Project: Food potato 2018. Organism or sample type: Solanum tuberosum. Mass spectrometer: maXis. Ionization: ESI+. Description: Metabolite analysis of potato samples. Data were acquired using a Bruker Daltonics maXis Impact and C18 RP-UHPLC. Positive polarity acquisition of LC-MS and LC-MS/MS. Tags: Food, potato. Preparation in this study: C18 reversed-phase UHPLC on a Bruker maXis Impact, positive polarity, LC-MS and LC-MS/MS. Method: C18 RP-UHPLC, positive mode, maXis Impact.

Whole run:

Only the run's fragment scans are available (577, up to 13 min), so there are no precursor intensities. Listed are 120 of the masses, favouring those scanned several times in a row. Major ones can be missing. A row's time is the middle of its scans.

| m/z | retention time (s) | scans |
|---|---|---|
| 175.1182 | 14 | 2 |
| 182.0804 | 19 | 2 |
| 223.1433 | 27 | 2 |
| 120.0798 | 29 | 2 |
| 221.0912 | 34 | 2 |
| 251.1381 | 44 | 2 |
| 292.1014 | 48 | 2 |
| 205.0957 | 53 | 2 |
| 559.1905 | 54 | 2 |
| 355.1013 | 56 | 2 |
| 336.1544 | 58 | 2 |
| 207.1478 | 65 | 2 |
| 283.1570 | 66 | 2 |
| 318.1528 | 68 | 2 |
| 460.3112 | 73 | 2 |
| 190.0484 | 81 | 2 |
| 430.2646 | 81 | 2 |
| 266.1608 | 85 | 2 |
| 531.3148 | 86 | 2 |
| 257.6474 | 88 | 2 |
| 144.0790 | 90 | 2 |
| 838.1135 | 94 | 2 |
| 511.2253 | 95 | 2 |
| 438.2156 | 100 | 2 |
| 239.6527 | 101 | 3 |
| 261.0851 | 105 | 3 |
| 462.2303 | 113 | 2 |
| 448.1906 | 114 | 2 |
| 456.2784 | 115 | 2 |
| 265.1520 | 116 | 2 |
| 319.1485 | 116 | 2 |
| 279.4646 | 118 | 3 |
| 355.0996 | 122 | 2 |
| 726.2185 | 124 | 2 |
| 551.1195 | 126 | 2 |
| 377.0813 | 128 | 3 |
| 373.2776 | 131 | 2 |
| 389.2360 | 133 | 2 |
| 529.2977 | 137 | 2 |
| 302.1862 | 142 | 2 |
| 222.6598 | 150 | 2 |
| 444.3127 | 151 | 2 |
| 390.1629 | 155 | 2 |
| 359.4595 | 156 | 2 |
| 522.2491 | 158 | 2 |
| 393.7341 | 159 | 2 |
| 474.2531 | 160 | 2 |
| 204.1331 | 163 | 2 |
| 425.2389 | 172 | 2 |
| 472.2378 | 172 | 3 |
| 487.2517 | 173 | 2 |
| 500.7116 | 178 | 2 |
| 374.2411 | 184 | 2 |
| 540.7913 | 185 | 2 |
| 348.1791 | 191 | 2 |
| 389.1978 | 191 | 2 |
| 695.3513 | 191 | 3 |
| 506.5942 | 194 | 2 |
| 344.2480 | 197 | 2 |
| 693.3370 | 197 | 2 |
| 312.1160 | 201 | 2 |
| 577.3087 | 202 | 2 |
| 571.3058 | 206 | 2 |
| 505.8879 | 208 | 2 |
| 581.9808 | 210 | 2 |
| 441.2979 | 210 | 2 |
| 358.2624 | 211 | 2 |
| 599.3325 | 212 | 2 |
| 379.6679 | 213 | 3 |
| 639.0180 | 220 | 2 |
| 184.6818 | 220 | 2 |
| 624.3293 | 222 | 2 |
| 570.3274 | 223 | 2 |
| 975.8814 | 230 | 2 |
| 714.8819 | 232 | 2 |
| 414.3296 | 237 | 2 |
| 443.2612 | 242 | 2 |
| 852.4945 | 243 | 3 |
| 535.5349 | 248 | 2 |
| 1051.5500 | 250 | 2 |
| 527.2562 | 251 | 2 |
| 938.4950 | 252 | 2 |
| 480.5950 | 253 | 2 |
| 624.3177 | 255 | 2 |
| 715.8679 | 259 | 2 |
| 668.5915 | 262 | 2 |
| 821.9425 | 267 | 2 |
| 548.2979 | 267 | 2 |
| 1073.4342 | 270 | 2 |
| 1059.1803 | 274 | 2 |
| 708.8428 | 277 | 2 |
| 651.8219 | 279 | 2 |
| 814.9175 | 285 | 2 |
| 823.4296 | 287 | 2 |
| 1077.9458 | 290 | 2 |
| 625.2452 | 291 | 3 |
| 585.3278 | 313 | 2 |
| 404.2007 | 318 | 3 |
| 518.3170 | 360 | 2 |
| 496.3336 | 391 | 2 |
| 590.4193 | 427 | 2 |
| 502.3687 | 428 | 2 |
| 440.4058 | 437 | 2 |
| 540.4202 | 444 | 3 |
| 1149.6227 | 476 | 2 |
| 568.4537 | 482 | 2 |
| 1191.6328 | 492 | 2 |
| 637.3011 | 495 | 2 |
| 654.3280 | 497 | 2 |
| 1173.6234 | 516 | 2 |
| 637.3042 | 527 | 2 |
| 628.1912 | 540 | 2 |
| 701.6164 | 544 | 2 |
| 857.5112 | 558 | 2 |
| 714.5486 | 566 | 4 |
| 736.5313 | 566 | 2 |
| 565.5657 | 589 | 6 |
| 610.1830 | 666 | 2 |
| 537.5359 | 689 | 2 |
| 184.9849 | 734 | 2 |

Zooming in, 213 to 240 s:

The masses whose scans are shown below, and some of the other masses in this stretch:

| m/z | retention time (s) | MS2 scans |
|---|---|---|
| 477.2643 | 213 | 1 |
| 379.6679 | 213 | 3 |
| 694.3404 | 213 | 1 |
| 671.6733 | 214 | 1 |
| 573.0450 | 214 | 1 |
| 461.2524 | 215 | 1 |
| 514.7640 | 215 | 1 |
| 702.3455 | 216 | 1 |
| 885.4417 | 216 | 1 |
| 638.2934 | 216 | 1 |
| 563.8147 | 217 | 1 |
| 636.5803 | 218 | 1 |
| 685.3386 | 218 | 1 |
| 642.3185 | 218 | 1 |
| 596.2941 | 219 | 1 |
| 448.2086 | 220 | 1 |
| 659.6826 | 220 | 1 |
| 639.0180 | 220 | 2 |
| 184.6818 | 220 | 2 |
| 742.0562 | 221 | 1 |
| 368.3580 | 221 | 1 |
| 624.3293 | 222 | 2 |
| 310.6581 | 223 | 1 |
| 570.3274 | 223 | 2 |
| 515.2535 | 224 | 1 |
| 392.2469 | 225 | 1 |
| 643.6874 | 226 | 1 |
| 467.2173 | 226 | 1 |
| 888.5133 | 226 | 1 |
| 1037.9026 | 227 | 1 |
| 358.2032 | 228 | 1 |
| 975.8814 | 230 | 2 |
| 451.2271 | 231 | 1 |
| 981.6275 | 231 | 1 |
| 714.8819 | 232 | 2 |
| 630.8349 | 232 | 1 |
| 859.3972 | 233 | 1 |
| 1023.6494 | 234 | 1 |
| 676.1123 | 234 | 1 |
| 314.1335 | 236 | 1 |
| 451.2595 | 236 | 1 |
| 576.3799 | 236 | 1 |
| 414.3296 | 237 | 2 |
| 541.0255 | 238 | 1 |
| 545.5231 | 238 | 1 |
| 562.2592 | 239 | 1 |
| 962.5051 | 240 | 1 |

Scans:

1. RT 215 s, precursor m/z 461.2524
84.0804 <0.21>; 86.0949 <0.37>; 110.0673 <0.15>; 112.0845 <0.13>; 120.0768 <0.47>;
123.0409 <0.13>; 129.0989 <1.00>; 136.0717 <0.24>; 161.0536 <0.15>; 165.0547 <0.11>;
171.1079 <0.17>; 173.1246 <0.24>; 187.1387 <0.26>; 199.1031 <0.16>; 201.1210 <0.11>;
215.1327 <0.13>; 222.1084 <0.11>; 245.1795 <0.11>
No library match. No formula scored well. Low-mass fragments fit 86.0949 C5H12N+, 84.0804 C5H10N+. Often a marker: 86.0949 (leucine or isoleucine immonium), 84.0804 (lysine or pipecolate immonium); isomers are possible.

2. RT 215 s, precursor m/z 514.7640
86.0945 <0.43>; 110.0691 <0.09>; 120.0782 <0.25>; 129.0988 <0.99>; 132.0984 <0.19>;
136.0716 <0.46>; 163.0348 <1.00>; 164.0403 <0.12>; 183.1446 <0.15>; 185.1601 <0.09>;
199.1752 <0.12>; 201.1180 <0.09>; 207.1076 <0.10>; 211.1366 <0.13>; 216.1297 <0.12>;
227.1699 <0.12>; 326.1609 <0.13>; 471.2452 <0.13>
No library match. No formula scored well. Low-mass fragments fit 86.0945 C5H12N+. Often a marker: 86.0945 (leucine or isoleucine immonium); isomers are possible.

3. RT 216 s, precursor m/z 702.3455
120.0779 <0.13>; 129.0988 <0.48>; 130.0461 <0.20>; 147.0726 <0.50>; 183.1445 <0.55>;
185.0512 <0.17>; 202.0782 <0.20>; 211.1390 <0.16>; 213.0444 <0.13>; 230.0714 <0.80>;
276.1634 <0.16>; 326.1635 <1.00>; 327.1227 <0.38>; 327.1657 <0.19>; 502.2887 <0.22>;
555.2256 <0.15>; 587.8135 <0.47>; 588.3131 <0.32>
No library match. No formula scored well.

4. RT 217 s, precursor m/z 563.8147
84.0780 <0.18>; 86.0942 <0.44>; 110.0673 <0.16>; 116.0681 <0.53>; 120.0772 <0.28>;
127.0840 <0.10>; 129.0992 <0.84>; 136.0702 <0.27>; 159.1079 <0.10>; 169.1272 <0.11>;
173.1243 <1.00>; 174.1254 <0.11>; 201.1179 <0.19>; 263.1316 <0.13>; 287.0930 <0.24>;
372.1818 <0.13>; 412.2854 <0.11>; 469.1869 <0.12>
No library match. No formula scored well. Low-mass fragments fit 116.0681 C5H10NO2+, 86.0942 C5H12N+. Often a marker: 86.0942 (leucine or isoleucine immonium); isomers are possible.

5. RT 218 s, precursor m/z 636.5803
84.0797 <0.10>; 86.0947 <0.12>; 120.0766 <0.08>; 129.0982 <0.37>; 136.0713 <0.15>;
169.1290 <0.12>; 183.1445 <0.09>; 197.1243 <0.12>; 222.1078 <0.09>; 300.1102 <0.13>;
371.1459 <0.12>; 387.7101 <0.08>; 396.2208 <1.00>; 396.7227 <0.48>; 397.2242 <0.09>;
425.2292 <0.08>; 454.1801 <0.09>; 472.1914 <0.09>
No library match. No formula scored well. Low-mass fragments fit 86.0947 C5H12N+, 84.0797 C5H10N+.

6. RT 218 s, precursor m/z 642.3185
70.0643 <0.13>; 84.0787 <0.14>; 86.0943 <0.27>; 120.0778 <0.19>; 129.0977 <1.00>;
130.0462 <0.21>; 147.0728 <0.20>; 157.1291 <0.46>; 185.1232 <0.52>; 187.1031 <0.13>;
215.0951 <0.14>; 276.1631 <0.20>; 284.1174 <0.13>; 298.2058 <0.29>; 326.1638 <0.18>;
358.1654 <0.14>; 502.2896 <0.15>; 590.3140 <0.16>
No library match. No formula scored well. Low-mass fragments fit 86.0943 C5H12N+, 84.0787 C5H10N+, 70.0643 C4H8N+. Often a marker: 86.0943 (leucine or isoleucine immonium); isomers are possible.

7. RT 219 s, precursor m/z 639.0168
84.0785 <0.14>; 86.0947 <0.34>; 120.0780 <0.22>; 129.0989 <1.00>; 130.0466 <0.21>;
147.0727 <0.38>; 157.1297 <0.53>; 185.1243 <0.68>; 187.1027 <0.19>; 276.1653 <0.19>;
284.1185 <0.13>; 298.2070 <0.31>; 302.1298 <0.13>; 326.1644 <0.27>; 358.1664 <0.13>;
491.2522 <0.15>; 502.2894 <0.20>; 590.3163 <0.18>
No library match. No formula scored well. Low-mass fragments fit 86.0947 C5H12N+, 84.0785 C5H10N+. Often a marker: 86.0947 (leucine or isoleucine immonium); isomers are possible.

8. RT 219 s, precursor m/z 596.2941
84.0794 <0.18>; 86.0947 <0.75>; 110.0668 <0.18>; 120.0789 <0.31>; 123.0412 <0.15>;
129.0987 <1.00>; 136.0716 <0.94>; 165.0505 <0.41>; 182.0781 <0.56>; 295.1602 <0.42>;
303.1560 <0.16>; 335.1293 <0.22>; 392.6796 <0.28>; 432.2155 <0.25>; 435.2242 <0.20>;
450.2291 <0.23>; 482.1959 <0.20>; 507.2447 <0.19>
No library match. No formula scored well. Low-mass fragments fit 86.0947 C5H12N+, 84.0794 C5H10N+. Often a marker: 86.0947 (leucine or isoleucine immonium), 84.0794 (lysine or pipecolate immonium); isomers are possible.

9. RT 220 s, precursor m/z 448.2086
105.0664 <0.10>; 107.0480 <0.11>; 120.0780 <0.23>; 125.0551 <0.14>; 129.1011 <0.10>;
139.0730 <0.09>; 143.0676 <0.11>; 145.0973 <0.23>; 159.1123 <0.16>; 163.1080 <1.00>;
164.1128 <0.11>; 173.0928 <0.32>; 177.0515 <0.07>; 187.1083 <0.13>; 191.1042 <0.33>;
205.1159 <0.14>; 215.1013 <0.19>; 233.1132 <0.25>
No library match. Candidate ion formulas, none certain: C19H34N3O7S+ 0.09.

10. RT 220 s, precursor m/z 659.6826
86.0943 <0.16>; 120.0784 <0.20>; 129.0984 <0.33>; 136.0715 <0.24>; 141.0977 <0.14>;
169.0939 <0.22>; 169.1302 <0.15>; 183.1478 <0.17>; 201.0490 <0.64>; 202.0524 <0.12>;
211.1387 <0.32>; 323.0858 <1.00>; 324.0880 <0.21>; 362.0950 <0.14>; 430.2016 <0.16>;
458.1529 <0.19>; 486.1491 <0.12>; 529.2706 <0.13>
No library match. No formula scored well. Low-mass fragments fit 86.0943 C5H12N+. Often a marker: 86.0943 (leucine or isoleucine immonium); isomers are possible.

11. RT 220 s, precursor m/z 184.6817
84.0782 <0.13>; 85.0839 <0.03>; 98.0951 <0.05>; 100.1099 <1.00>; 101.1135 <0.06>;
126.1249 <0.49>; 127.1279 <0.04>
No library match. No formula scored well.

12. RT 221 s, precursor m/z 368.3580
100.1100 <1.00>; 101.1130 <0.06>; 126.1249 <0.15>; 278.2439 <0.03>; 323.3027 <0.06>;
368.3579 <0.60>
C22H46N3O+; most likely C22H45N3O as [M+H]+. No structure assigned.
Assigned peaks: 100.1100 C6H14N+; 126.1249 C8H16N+; 323.3027 C20H39N2O+ (C2H7N lost); 368.3579 C22H46N3O+ (precursor)
Structure candidates for C22H45N3O [M+H]+, most likely first: C=CCCCCCCCC(=O)N(CCCCN(C)C)CCCCN(C)C (in silico), p=0.20; not listed, p=0.80

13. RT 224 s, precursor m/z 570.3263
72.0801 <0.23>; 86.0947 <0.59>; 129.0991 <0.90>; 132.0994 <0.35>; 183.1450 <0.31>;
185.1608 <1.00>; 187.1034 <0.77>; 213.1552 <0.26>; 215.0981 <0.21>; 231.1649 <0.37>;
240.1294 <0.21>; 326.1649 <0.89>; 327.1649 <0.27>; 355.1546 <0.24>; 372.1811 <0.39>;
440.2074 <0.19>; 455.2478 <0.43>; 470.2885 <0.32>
Best ion formula, uncertain: C29H48NO10+. The call may need more than this one scan.

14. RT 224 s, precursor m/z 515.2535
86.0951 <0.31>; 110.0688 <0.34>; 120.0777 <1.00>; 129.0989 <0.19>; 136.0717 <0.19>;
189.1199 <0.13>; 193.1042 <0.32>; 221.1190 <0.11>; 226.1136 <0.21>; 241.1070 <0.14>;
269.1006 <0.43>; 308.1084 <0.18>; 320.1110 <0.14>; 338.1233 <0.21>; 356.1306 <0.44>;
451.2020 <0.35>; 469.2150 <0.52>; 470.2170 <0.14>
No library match. No formula scored well. Low-mass fragments fit 86.0951 C5H12N+. Often a marker: 86.0951 (leucine or isoleucine immonium); isomers are possible.

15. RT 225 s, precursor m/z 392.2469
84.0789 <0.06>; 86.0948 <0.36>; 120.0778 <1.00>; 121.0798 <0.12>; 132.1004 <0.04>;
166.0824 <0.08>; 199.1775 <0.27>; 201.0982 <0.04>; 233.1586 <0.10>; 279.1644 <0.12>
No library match. No formula scored well. Low-mass fragments fit 86.0948 C5H12N+, 84.0789 C5H10N+. Often a marker: 86.0948 (leucine or isoleucine immonium); isomers are possible.

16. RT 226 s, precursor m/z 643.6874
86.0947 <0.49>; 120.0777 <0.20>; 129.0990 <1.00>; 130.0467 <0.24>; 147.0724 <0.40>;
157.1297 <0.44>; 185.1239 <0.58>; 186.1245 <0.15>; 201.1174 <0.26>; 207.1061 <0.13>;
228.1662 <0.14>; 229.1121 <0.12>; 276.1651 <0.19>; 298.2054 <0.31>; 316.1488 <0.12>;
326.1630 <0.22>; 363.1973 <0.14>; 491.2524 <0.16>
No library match. No formula scored well. Low-mass fragments fit 86.0947 C5H12N+. Often a marker: 86.0947 (leucine or isoleucine immonium); isomers are possible.

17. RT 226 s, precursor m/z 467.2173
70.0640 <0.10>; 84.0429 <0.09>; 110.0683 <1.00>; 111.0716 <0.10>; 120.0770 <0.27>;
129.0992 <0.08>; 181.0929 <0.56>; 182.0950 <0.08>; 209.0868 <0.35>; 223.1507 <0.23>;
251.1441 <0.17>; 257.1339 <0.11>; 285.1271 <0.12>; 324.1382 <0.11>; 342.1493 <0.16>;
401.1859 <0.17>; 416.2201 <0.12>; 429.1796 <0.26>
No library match. No formula scored well. Low-mass fragments fit 70.0640 C4H8N+.

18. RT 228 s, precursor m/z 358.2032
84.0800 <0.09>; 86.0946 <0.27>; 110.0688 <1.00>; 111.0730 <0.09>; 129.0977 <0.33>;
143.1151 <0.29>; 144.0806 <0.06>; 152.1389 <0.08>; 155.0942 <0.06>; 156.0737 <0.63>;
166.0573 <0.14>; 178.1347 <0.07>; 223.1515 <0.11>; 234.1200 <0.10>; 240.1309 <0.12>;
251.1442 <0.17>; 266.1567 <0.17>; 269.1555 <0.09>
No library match. No formula scored well. Low-mass fragments fit 86.0946 C5H12N+, 84.0800 C5H10N+. Often a marker: 86.0946 (leucine or isoleucine immonium); isomers are possible.

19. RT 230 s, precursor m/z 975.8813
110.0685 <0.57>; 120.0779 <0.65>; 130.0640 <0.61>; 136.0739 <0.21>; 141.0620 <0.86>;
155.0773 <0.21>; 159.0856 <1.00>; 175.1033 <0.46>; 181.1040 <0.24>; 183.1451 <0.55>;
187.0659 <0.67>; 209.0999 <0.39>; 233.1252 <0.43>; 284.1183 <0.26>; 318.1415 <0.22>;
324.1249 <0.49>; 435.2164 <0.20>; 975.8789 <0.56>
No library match. No formula scored well.

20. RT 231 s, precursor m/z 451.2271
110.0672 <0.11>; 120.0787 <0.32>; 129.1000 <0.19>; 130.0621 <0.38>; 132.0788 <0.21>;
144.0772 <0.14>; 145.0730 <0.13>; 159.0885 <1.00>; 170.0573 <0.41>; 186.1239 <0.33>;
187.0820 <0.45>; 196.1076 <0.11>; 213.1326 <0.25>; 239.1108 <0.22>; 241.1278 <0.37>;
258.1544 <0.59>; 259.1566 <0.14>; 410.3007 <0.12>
[M+H]+ of C25H30N4O4; a weak lead is CC(C)C(NC(=O)C(N)Cc1c[nH]c2ccccc12)C(=O)NC(Cc1ccccc1)C(=O)O or something close to it. Class: Polypeptides.
Assigned peaks: 132.0788 C9H10N+; 145.0730 C9H9N2+; 159.0885 C10H11N2+; 213.1326 C9H17N4O2+; 239.1108 C10H15N4O3+; 241.1278 C10H17N4O3+

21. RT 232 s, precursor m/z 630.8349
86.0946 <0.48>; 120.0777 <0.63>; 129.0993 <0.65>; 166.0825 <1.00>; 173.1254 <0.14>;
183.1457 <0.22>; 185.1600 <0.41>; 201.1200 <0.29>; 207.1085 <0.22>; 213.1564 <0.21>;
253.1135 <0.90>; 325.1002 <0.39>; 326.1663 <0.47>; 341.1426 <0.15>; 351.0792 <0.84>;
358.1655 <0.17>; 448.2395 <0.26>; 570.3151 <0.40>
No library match. No formula scored well. Low-mass fragments fit 86.0946 C5H12N+. Often a marker: 86.0946 (leucine or isoleucine immonium); isomers are possible.

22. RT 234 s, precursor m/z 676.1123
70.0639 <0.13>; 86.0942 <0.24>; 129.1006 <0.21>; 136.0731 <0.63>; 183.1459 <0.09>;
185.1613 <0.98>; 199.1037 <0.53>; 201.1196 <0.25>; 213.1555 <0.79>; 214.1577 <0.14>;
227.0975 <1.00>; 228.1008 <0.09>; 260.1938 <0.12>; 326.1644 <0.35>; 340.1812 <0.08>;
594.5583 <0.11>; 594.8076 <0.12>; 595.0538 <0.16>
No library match. No formula scored well. Low-mass fragments fit 86.0942 C5H12N+, 70.0639 C4H8N+. Often a marker: 86.0942 (leucine or isoleucine immonium); isomers are possible.

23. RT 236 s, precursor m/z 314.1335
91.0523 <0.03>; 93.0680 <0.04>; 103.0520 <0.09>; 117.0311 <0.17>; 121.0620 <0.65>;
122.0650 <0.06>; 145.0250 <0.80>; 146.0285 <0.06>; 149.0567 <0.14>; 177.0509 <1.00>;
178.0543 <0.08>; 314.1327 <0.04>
The ion is C18H20NO4+. This scan alone may not settle the call. Some main peaks are unassigned, so the spectrum may be mixed.

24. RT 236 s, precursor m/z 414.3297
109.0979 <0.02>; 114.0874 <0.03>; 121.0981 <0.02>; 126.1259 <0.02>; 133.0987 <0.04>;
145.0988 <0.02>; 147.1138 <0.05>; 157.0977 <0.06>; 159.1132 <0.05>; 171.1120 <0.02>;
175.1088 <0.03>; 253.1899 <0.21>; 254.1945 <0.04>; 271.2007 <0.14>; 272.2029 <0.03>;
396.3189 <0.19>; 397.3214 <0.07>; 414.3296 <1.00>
The ion is C27H44NO2+. This scan alone may not settle the call.

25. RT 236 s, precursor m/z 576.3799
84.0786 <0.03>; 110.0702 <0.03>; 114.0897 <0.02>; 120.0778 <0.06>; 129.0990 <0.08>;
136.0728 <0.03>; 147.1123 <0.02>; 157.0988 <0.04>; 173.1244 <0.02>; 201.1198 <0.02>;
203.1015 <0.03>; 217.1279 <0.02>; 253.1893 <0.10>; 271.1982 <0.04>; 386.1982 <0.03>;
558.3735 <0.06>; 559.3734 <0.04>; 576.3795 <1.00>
Best ion formula, uncertain: C33H54NO7+. This scan alone may not settle the call.

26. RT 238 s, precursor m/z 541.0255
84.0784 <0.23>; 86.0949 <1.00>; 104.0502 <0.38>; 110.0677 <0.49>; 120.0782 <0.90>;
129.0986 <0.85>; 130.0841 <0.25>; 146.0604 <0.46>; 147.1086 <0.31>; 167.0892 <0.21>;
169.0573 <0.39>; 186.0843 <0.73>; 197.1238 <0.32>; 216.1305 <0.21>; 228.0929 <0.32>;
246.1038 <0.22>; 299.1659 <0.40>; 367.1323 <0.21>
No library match. No formula scored well. Low-mass fragments fit 86.0949 C5H12N+, 84.0784 C5H10N+. Often a marker: 86.0949 (leucine or isoleucine immonium), 84.0784 (lysine or pipecolate immonium); isomers are possible.

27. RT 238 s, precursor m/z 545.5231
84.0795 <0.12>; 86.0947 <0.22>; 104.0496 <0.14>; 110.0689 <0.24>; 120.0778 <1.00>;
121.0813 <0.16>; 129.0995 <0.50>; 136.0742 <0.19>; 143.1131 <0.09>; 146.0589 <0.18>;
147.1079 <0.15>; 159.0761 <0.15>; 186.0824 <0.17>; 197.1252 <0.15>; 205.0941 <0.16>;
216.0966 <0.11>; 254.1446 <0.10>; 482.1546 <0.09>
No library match. No formula scored well. Low-mass fragments fit 86.0947 C5H12N+, 84.0795 C5H10N+. Often a marker: 86.0947 (leucine or isoleucine immonium); isomers are possible.

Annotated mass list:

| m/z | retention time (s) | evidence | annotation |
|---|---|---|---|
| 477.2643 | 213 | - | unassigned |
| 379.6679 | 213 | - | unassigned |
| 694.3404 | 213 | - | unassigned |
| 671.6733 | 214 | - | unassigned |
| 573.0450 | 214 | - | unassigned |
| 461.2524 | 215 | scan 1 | unassigned |
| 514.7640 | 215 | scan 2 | unassigned |
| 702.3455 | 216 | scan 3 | unassigned |
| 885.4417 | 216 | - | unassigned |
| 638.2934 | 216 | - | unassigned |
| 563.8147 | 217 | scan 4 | unassigned |
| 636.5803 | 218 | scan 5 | unassigned |
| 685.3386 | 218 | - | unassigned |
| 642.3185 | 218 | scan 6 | unassigned |
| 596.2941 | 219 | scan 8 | unassigned |
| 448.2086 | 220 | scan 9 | unassigned |
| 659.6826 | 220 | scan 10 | unassigned |
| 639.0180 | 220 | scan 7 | unassigned |
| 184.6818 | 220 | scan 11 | unassigned |
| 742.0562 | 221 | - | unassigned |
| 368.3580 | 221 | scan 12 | probably C22H45N3O [M+H]+ |
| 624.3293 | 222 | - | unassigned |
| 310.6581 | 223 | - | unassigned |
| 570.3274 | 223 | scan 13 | tentatively C29H48NO10+ |
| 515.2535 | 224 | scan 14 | unassigned |
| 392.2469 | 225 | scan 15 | unassigned |
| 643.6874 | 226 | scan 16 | unassigned |
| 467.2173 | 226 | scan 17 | unassigned |
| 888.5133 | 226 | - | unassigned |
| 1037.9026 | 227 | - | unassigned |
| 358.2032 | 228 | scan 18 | unassigned |
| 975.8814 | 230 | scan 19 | unassigned |
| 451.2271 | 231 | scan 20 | tentatively CC(C)C(NC(=O)C(N)Cc1c[nH]c2ccccc12)C(=O)NC(Cc1ccccc1)C(=O)O or an isomer, C25H30N4O4 [M+H]+ |
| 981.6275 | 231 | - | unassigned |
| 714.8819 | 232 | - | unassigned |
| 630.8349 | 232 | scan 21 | unassigned |
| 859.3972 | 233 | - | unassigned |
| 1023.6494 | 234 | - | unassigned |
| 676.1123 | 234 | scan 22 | unassigned |
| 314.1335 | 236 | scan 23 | probably C18H20NO4+ (the spectrum may be mixed) |
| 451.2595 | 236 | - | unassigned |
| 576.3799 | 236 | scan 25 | tentatively C33H54NO7+ |
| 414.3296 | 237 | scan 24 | probably C27H44NO2+ |
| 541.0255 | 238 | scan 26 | unassigned |
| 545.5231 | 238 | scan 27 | unassigned |
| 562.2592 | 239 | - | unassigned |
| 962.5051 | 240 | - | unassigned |